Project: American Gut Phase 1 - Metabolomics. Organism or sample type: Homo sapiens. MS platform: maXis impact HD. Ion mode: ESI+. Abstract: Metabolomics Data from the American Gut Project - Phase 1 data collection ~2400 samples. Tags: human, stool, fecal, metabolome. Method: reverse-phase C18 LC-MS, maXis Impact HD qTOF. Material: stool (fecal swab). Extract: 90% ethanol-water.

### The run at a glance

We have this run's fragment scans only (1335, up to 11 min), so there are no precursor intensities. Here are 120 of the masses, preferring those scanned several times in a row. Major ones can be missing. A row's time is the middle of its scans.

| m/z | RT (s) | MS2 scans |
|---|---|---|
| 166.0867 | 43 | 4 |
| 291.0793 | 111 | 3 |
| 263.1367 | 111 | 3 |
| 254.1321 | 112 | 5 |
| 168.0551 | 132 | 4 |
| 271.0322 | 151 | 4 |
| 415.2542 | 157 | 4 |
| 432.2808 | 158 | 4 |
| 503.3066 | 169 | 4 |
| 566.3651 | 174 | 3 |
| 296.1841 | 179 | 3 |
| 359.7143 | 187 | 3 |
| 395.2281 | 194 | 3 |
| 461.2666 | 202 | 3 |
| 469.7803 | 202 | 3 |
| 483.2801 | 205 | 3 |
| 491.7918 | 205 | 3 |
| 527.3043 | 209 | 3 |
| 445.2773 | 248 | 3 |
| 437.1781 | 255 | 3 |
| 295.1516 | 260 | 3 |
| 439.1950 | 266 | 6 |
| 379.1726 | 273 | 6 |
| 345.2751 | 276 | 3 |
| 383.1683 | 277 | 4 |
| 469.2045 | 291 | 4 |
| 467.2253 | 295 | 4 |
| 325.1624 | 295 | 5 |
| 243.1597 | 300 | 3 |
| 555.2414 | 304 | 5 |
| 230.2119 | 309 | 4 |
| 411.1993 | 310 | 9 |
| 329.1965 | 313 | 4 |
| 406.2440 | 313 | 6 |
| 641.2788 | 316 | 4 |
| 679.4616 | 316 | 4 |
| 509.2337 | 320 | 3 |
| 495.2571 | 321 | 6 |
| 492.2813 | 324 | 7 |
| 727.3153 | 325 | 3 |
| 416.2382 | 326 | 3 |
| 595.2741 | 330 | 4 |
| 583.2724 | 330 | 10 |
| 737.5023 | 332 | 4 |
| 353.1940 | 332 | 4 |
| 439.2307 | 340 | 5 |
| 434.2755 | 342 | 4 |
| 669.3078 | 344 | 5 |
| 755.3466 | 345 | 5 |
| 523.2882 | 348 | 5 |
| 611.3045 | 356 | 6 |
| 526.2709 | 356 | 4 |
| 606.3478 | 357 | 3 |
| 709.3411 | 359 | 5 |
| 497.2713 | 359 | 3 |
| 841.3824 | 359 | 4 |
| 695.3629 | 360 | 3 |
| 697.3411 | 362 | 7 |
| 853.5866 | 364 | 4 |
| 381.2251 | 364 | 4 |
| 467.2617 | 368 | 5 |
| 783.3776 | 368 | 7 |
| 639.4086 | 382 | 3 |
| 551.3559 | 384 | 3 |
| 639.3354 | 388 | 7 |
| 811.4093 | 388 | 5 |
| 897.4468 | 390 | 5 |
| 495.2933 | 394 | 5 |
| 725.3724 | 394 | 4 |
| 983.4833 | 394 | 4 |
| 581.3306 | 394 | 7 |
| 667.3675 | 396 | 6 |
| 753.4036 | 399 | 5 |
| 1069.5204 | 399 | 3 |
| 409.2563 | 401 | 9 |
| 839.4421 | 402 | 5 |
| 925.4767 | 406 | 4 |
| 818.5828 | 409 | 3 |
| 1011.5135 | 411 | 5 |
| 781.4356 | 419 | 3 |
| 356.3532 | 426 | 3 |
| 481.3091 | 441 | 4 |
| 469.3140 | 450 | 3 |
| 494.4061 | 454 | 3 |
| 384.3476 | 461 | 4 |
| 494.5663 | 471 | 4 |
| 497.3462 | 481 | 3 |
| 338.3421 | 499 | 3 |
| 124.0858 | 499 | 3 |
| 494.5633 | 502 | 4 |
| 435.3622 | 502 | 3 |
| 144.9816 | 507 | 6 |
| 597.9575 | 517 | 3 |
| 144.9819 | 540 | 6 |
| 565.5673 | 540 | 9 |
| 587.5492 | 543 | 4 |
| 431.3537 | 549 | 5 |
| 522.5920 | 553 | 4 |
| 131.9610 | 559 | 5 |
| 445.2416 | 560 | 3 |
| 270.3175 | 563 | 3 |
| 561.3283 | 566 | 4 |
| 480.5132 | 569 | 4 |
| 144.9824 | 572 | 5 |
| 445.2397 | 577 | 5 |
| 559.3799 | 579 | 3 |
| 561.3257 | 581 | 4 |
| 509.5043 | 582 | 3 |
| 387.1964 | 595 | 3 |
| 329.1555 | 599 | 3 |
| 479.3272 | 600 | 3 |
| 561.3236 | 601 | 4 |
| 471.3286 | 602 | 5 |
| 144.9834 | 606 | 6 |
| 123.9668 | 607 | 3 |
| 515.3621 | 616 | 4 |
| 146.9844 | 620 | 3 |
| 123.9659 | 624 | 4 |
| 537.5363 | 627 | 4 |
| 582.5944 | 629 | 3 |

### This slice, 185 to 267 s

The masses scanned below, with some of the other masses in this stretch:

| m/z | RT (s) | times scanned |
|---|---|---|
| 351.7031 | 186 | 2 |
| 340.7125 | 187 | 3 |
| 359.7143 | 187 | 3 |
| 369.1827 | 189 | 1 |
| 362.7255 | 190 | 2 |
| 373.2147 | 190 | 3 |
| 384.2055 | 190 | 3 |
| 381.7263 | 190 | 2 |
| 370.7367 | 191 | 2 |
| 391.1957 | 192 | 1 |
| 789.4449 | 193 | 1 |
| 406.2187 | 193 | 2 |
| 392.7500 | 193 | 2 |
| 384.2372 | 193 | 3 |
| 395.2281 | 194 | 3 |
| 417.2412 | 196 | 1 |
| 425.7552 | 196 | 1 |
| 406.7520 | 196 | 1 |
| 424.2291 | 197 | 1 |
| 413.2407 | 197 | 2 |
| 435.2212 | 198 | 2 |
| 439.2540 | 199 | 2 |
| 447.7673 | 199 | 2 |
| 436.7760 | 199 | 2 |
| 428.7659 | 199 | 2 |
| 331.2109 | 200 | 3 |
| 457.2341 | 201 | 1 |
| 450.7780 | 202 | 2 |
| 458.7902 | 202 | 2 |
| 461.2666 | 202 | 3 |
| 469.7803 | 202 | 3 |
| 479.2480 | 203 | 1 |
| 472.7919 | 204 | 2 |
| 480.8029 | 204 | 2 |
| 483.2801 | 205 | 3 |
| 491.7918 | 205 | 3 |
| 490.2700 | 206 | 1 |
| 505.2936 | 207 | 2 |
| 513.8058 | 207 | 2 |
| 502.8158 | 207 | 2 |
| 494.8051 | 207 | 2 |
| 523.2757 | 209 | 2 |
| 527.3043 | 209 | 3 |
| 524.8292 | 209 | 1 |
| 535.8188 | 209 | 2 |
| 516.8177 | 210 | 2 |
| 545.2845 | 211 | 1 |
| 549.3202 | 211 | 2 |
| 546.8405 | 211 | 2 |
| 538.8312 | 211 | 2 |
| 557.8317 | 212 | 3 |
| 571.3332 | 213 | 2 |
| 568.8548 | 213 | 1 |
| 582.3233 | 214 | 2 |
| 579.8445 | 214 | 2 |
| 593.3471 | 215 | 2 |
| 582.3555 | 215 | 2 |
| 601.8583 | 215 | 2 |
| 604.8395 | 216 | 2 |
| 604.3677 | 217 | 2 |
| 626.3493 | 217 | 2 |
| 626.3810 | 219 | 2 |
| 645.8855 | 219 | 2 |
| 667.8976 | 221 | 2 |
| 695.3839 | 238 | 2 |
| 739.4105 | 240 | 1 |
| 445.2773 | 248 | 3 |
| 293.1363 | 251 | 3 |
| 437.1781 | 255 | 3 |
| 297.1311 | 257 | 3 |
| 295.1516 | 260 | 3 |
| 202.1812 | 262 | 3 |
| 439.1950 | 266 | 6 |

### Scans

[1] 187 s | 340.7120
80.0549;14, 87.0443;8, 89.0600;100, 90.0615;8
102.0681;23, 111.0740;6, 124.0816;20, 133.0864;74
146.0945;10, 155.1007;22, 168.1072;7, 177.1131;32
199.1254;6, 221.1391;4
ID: Fragments with one fitting formula: 133.0864 C6H13O3+, 89.0600 C4H9O2+, 87.0443 C4H7O2+.

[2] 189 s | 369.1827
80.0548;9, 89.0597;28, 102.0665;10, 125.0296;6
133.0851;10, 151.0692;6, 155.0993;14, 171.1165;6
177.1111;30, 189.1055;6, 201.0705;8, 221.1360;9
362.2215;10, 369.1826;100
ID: Best ion formula, uncertain: C20H30ClO4+.

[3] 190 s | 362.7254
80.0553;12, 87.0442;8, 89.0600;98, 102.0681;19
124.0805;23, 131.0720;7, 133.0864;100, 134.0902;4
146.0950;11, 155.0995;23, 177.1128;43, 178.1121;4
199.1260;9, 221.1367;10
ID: Fragments with one fitting formula: 133.0864 C6H13O3+, 89.0600 C4H9O2+, 87.0442 C4H7O2+.

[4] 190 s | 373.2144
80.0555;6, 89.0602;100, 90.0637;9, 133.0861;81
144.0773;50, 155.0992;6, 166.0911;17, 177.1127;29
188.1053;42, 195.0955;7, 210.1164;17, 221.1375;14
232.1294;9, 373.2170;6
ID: Likely magnesium adduct ion: MgC11H33N4O8+.

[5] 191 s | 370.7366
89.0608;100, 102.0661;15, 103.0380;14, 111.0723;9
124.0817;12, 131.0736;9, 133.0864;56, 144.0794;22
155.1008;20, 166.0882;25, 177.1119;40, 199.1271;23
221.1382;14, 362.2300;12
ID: Fragments with one fitting formula: 133.0864 C6H13O3+, 103.0380 C4H7O3+.

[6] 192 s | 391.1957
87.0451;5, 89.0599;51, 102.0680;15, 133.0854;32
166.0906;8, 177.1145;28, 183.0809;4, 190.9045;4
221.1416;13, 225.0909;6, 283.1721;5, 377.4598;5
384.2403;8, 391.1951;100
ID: Best ion formula, uncertain: C16H32NaO9+. This ion alone may not settle the call.
Peaks: 391.1951 = C16H32NaO9+ (precursor); 183.0809 = C13H11O+; 133.0854 = C6H13O3+; 89.0599 = C4H9O2+

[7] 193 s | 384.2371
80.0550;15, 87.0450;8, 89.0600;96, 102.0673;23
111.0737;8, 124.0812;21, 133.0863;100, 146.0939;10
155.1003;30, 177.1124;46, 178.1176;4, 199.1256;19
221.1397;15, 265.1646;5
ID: Fragments with one fitting formula: 133.0863 C6H13O3+, 89.0600 C4H9O2+. Ranked ion formulas (unconfirmed): C20H34NO6+, score 0.35.

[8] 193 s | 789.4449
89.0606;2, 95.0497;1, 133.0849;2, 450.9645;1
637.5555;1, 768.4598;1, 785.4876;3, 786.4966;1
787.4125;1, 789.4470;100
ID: Best ion formula, uncertain: C34H70NaO18+. This ion alone may not settle the call.

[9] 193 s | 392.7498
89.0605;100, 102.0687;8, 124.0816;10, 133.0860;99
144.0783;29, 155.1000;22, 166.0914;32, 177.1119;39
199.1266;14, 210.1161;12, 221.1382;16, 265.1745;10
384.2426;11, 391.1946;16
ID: Fragments with one fitting formula: 133.0860 C6H13O3+, 89.0605 C4H9O2+.

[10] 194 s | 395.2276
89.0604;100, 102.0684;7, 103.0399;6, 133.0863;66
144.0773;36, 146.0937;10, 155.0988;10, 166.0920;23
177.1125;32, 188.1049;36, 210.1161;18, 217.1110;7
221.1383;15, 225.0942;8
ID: Fragments with one fitting formula: 133.0863 C6H13O3+, 89.0604 C4H9O2+.

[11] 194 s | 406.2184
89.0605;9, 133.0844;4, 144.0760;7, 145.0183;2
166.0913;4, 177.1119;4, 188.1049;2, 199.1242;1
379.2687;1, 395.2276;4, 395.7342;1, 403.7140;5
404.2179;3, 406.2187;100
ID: Best ion formula, uncertain: C20H33NNaO6+. This ion alone may not settle the call.

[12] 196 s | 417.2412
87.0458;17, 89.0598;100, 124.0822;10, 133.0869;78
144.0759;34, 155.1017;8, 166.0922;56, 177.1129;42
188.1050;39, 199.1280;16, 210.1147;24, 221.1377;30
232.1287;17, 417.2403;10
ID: Fragments with one fitting formula: 144.0759 C5H10N3O2+, 89.0598 C4H9O2+.

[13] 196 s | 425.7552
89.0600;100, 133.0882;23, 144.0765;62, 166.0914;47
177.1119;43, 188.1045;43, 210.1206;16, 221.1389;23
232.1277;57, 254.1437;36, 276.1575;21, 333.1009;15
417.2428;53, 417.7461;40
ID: Fragments with one fitting formula: 89.0600 C4H9O2+.

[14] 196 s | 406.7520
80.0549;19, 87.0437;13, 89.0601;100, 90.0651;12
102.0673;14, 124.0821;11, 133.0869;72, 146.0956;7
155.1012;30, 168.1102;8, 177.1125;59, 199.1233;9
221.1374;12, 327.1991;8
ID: Fragments with one fitting formula: 146.0956 C10H12N+, 89.0601 C4H9O2+, 87.0437 C4H7O2+.

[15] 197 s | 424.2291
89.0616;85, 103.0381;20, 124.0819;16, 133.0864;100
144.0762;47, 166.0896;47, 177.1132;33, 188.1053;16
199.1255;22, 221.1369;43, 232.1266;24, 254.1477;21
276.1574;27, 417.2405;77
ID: Likely magnesium adduct ion: MgC16H37N4O5Cl+.

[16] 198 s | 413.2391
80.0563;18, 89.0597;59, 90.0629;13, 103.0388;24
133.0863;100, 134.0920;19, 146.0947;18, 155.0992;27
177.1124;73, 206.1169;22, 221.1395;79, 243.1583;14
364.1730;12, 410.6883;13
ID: Best ion formula, uncertain: C18H37O10+. This scan alone may not settle the call.

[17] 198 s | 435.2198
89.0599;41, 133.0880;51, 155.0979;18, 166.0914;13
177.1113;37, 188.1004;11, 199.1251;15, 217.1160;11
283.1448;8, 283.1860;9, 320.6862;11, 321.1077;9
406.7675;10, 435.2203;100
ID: Best ion formula, uncertain: C18H36NaO10+. This ion alone may not settle the call.

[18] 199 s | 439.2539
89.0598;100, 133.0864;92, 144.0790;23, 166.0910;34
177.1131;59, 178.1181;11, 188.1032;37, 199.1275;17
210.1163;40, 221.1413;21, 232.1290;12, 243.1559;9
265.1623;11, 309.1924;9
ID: Best ion formula, uncertain: C20H39O10+. This ion alone may not settle the call.
Peaks: 133.0864 = C6H13O3+; 89.0598 = C4H9O2+

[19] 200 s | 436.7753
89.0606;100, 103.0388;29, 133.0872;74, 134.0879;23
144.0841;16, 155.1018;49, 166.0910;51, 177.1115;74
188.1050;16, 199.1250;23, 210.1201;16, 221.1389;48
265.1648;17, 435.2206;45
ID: Fragments with one fitting formula: 103.0388 C4H7O3+.

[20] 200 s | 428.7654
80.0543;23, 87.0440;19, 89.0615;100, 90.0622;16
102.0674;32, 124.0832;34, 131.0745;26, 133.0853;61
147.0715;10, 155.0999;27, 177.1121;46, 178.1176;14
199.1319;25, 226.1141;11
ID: Fragments with one fitting formula: 87.0440 C4H7O2+.

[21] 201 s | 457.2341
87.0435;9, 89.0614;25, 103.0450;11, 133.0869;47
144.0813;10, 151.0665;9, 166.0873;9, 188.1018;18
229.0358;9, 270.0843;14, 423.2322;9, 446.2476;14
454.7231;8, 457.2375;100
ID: Fragments with one fitting formula: 144.0813 C10H10N+, 87.0435 C4H7O2+.

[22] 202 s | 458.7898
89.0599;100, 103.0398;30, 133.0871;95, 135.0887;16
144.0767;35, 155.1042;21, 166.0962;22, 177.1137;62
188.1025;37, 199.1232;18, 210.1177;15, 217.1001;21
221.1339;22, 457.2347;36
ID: Fragments with one fitting formula: 89.0599 C4H9O2+.

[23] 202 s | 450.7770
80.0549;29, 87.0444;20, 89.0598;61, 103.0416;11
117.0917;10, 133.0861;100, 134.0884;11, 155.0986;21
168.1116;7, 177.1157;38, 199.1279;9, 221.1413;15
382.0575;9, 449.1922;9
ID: Fragments with one fitting formula: 133.0861 C6H13O3+, 117.0917 C6H13O2+, 89.0598 C4H9O2+, 87.0444 C4H7O2+.

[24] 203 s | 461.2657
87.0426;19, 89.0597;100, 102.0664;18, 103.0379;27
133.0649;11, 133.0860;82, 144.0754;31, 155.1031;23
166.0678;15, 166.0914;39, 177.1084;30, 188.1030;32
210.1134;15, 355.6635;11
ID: Fragments with one fitting formula: 133.0860 C6H13O3+, 103.0379 C4H7O3+, 89.0597 C4H9O2+.

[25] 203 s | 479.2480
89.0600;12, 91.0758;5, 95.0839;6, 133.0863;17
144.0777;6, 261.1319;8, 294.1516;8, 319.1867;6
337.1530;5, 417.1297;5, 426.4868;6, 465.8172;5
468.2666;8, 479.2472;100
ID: Best ion formula, uncertain: C20H40NaO11+. This ion alone may not settle the call.

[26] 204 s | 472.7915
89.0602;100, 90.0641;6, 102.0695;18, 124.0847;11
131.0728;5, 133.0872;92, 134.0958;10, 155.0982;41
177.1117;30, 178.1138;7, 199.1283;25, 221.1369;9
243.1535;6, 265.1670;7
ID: Fragments with one fitting formula: 134.0958 C9H12N+, 89.0602 C4H9O2+.

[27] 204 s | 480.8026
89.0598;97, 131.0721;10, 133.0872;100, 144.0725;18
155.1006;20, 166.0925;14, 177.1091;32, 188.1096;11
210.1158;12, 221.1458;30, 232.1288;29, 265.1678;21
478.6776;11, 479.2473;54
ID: Fragments with one fitting formula: 89.0598 C4H9O2+.

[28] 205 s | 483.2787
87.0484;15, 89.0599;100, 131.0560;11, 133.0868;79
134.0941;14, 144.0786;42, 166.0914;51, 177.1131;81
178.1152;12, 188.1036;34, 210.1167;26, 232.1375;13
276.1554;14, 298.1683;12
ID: Fragments with one fitting formula: 89.0599 C4H9O2+.

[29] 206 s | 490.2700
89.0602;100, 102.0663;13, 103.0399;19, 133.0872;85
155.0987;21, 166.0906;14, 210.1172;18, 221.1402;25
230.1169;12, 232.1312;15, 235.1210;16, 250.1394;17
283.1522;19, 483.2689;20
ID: Fragments with one fitting formula: 89.0602 C4H9O2+.

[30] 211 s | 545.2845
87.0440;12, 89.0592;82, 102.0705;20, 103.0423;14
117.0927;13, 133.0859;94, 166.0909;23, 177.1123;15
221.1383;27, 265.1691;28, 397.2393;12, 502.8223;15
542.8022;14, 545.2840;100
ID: Fragments with one fitting formula: 133.0859 C6H13O3+, 89.0592 C4H9O2+, 87.0440 C4H7O2+.

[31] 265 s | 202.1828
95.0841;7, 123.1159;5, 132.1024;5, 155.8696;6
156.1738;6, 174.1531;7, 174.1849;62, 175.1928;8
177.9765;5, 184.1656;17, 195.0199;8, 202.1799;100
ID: Not annotated.

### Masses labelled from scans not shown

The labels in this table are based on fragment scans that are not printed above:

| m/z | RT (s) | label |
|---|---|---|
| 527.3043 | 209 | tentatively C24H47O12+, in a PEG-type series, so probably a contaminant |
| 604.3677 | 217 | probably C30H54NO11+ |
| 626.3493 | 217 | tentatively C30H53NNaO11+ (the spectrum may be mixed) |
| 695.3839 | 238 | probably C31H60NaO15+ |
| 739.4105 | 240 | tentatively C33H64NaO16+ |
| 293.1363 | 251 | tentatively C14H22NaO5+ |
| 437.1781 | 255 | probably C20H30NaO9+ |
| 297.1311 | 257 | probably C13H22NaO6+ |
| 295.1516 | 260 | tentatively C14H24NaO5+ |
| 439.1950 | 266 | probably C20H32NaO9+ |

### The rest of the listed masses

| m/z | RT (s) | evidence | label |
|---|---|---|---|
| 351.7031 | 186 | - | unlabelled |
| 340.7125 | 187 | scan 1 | unlabelled |
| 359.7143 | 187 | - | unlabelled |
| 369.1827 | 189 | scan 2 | tentatively C20H30ClO4+ |
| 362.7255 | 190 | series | probably a PEG-type polymer or detergent, in a series with steps of C2H4O |
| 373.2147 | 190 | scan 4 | probably a magnesium adduct ion, in a PEG-type series, so probably a contaminant |
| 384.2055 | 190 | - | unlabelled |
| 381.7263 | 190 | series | probably a PEG-type polymer or detergent, in a series with steps of C2H4O |
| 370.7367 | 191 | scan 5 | unlabelled |
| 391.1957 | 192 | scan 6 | tentatively C16H32NaO9+ |
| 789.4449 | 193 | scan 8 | tentatively C34H70NaO18+ |
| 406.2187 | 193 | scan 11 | tentatively C20H33NNaO6+ |
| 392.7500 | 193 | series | probably a PEG-type polymer or detergent, in a series with steps of C2H4O |
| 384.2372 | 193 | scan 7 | unlabelled |
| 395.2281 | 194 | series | probably a PEG-type polymer or detergent, in a series with steps of C2H4O |
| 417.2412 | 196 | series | probably a PEG-type polymer or detergent, in a series with steps of C2H4O |
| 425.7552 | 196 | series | probably a PEG-type polymer or detergent, in a series with steps of C2H4O |
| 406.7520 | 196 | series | probably a PEG-type polymer or detergent, in a series with steps of C2H4O |
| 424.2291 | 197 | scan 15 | probably a magnesium adduct ion |
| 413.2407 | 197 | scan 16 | tentatively C18H37O10+ |
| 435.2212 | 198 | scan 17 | tentatively C18H36NaO10+, in a PEG-type series, so probably a contaminant |
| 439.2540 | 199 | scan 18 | tentatively C20H39O10+, in a PEG-type series, so probably a contaminant |
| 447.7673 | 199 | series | probably a PEG-type polymer or detergent, in a series with steps of C2H4O |
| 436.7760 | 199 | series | probably a PEG-type polymer or detergent, in a series with steps of C2H4O |
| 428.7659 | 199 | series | probably a PEG-type polymer or detergent, in a series with steps of C2H4O |
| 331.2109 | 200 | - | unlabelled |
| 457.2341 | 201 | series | probably a PEG-type polymer or detergent, in a series with steps of C2H4O |
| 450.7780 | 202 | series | probably a PEG-type polymer or detergent, in a series with steps of C2H4O |
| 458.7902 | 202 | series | probably a PEG-type polymer or detergent, in a series with steps of C2H4O |
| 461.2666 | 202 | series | probably a PEG-type polymer or detergent, in a series with steps of C2H4O |
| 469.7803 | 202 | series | probably a PEG-type polymer or detergent, in a series with steps of C2H4O |
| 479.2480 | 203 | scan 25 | tentatively C20H40NaO11+, in a PEG-type series, so probably a contaminant |
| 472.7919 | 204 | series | probably a PEG-type polymer or detergent, in a series with steps of C2H4O |
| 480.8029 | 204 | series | probably a PEG-type polymer or detergent, in a series with steps of C2H4O |
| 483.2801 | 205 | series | probably a PEG-type polymer or detergent, in a series with steps of C2H4O |
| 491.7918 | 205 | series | probably a PEG-type polymer or detergent, in a series with steps of C2H4O |
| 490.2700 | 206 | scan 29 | unlabelled |
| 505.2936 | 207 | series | probably a PEG-type polymer or detergent, in a series with steps of C2H4O |
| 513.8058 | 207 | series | probably a PEG-type polymer or detergent, in a series with steps of C2H4O |
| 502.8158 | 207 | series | probably a PEG-type polymer or detergent, in a series with steps of C2H4O |
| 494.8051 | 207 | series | probably a PEG-type polymer or detergent, in a series with steps of C2H4O |
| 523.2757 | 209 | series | probably a PEG-type polymer or detergent, in a series with steps of C2H4O |
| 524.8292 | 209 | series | probably a PEG-type polymer or detergent, in a series with steps of C2H4O |
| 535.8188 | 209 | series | probably a PEG-type polymer or detergent, in a series with steps of C2H4O |
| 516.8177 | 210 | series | probably a PEG-type polymer or detergent, in a series with steps of C2H4O |
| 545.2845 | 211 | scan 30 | unlabelled |
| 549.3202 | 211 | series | probably a PEG-type polymer or detergent, in a series with steps of C2H4O |
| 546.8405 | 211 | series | probably a PEG-type polymer or detergent, in a series with steps of C2H4O |
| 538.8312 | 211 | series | probably a PEG-type polymer or detergent, in a series with steps of C2H4O |
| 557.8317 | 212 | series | probably a PEG-type polymer or detergent, in a series with steps of C2H4O |
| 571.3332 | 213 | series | probably a PEG-type polymer or detergent, in a series with steps of C2H4O |
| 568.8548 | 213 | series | probably a PEG-type polymer or detergent, in a series with steps of C2H4O |
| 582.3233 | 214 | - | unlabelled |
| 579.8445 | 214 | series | probably a PEG-type polymer or detergent, in a series with steps of C2H4O |
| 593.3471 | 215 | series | probably a PEG-type polymer or detergent, in a series with steps of C2H4O |
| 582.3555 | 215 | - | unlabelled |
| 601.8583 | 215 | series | probably a PEG-type polymer or detergent, in a series with steps of C2H4O |
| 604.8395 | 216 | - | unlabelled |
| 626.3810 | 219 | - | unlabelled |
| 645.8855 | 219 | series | probably a PEG-type polymer or detergent, in a series with steps of C2H4O |
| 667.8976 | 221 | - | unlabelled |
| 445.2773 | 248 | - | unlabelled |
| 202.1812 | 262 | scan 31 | unlabelled |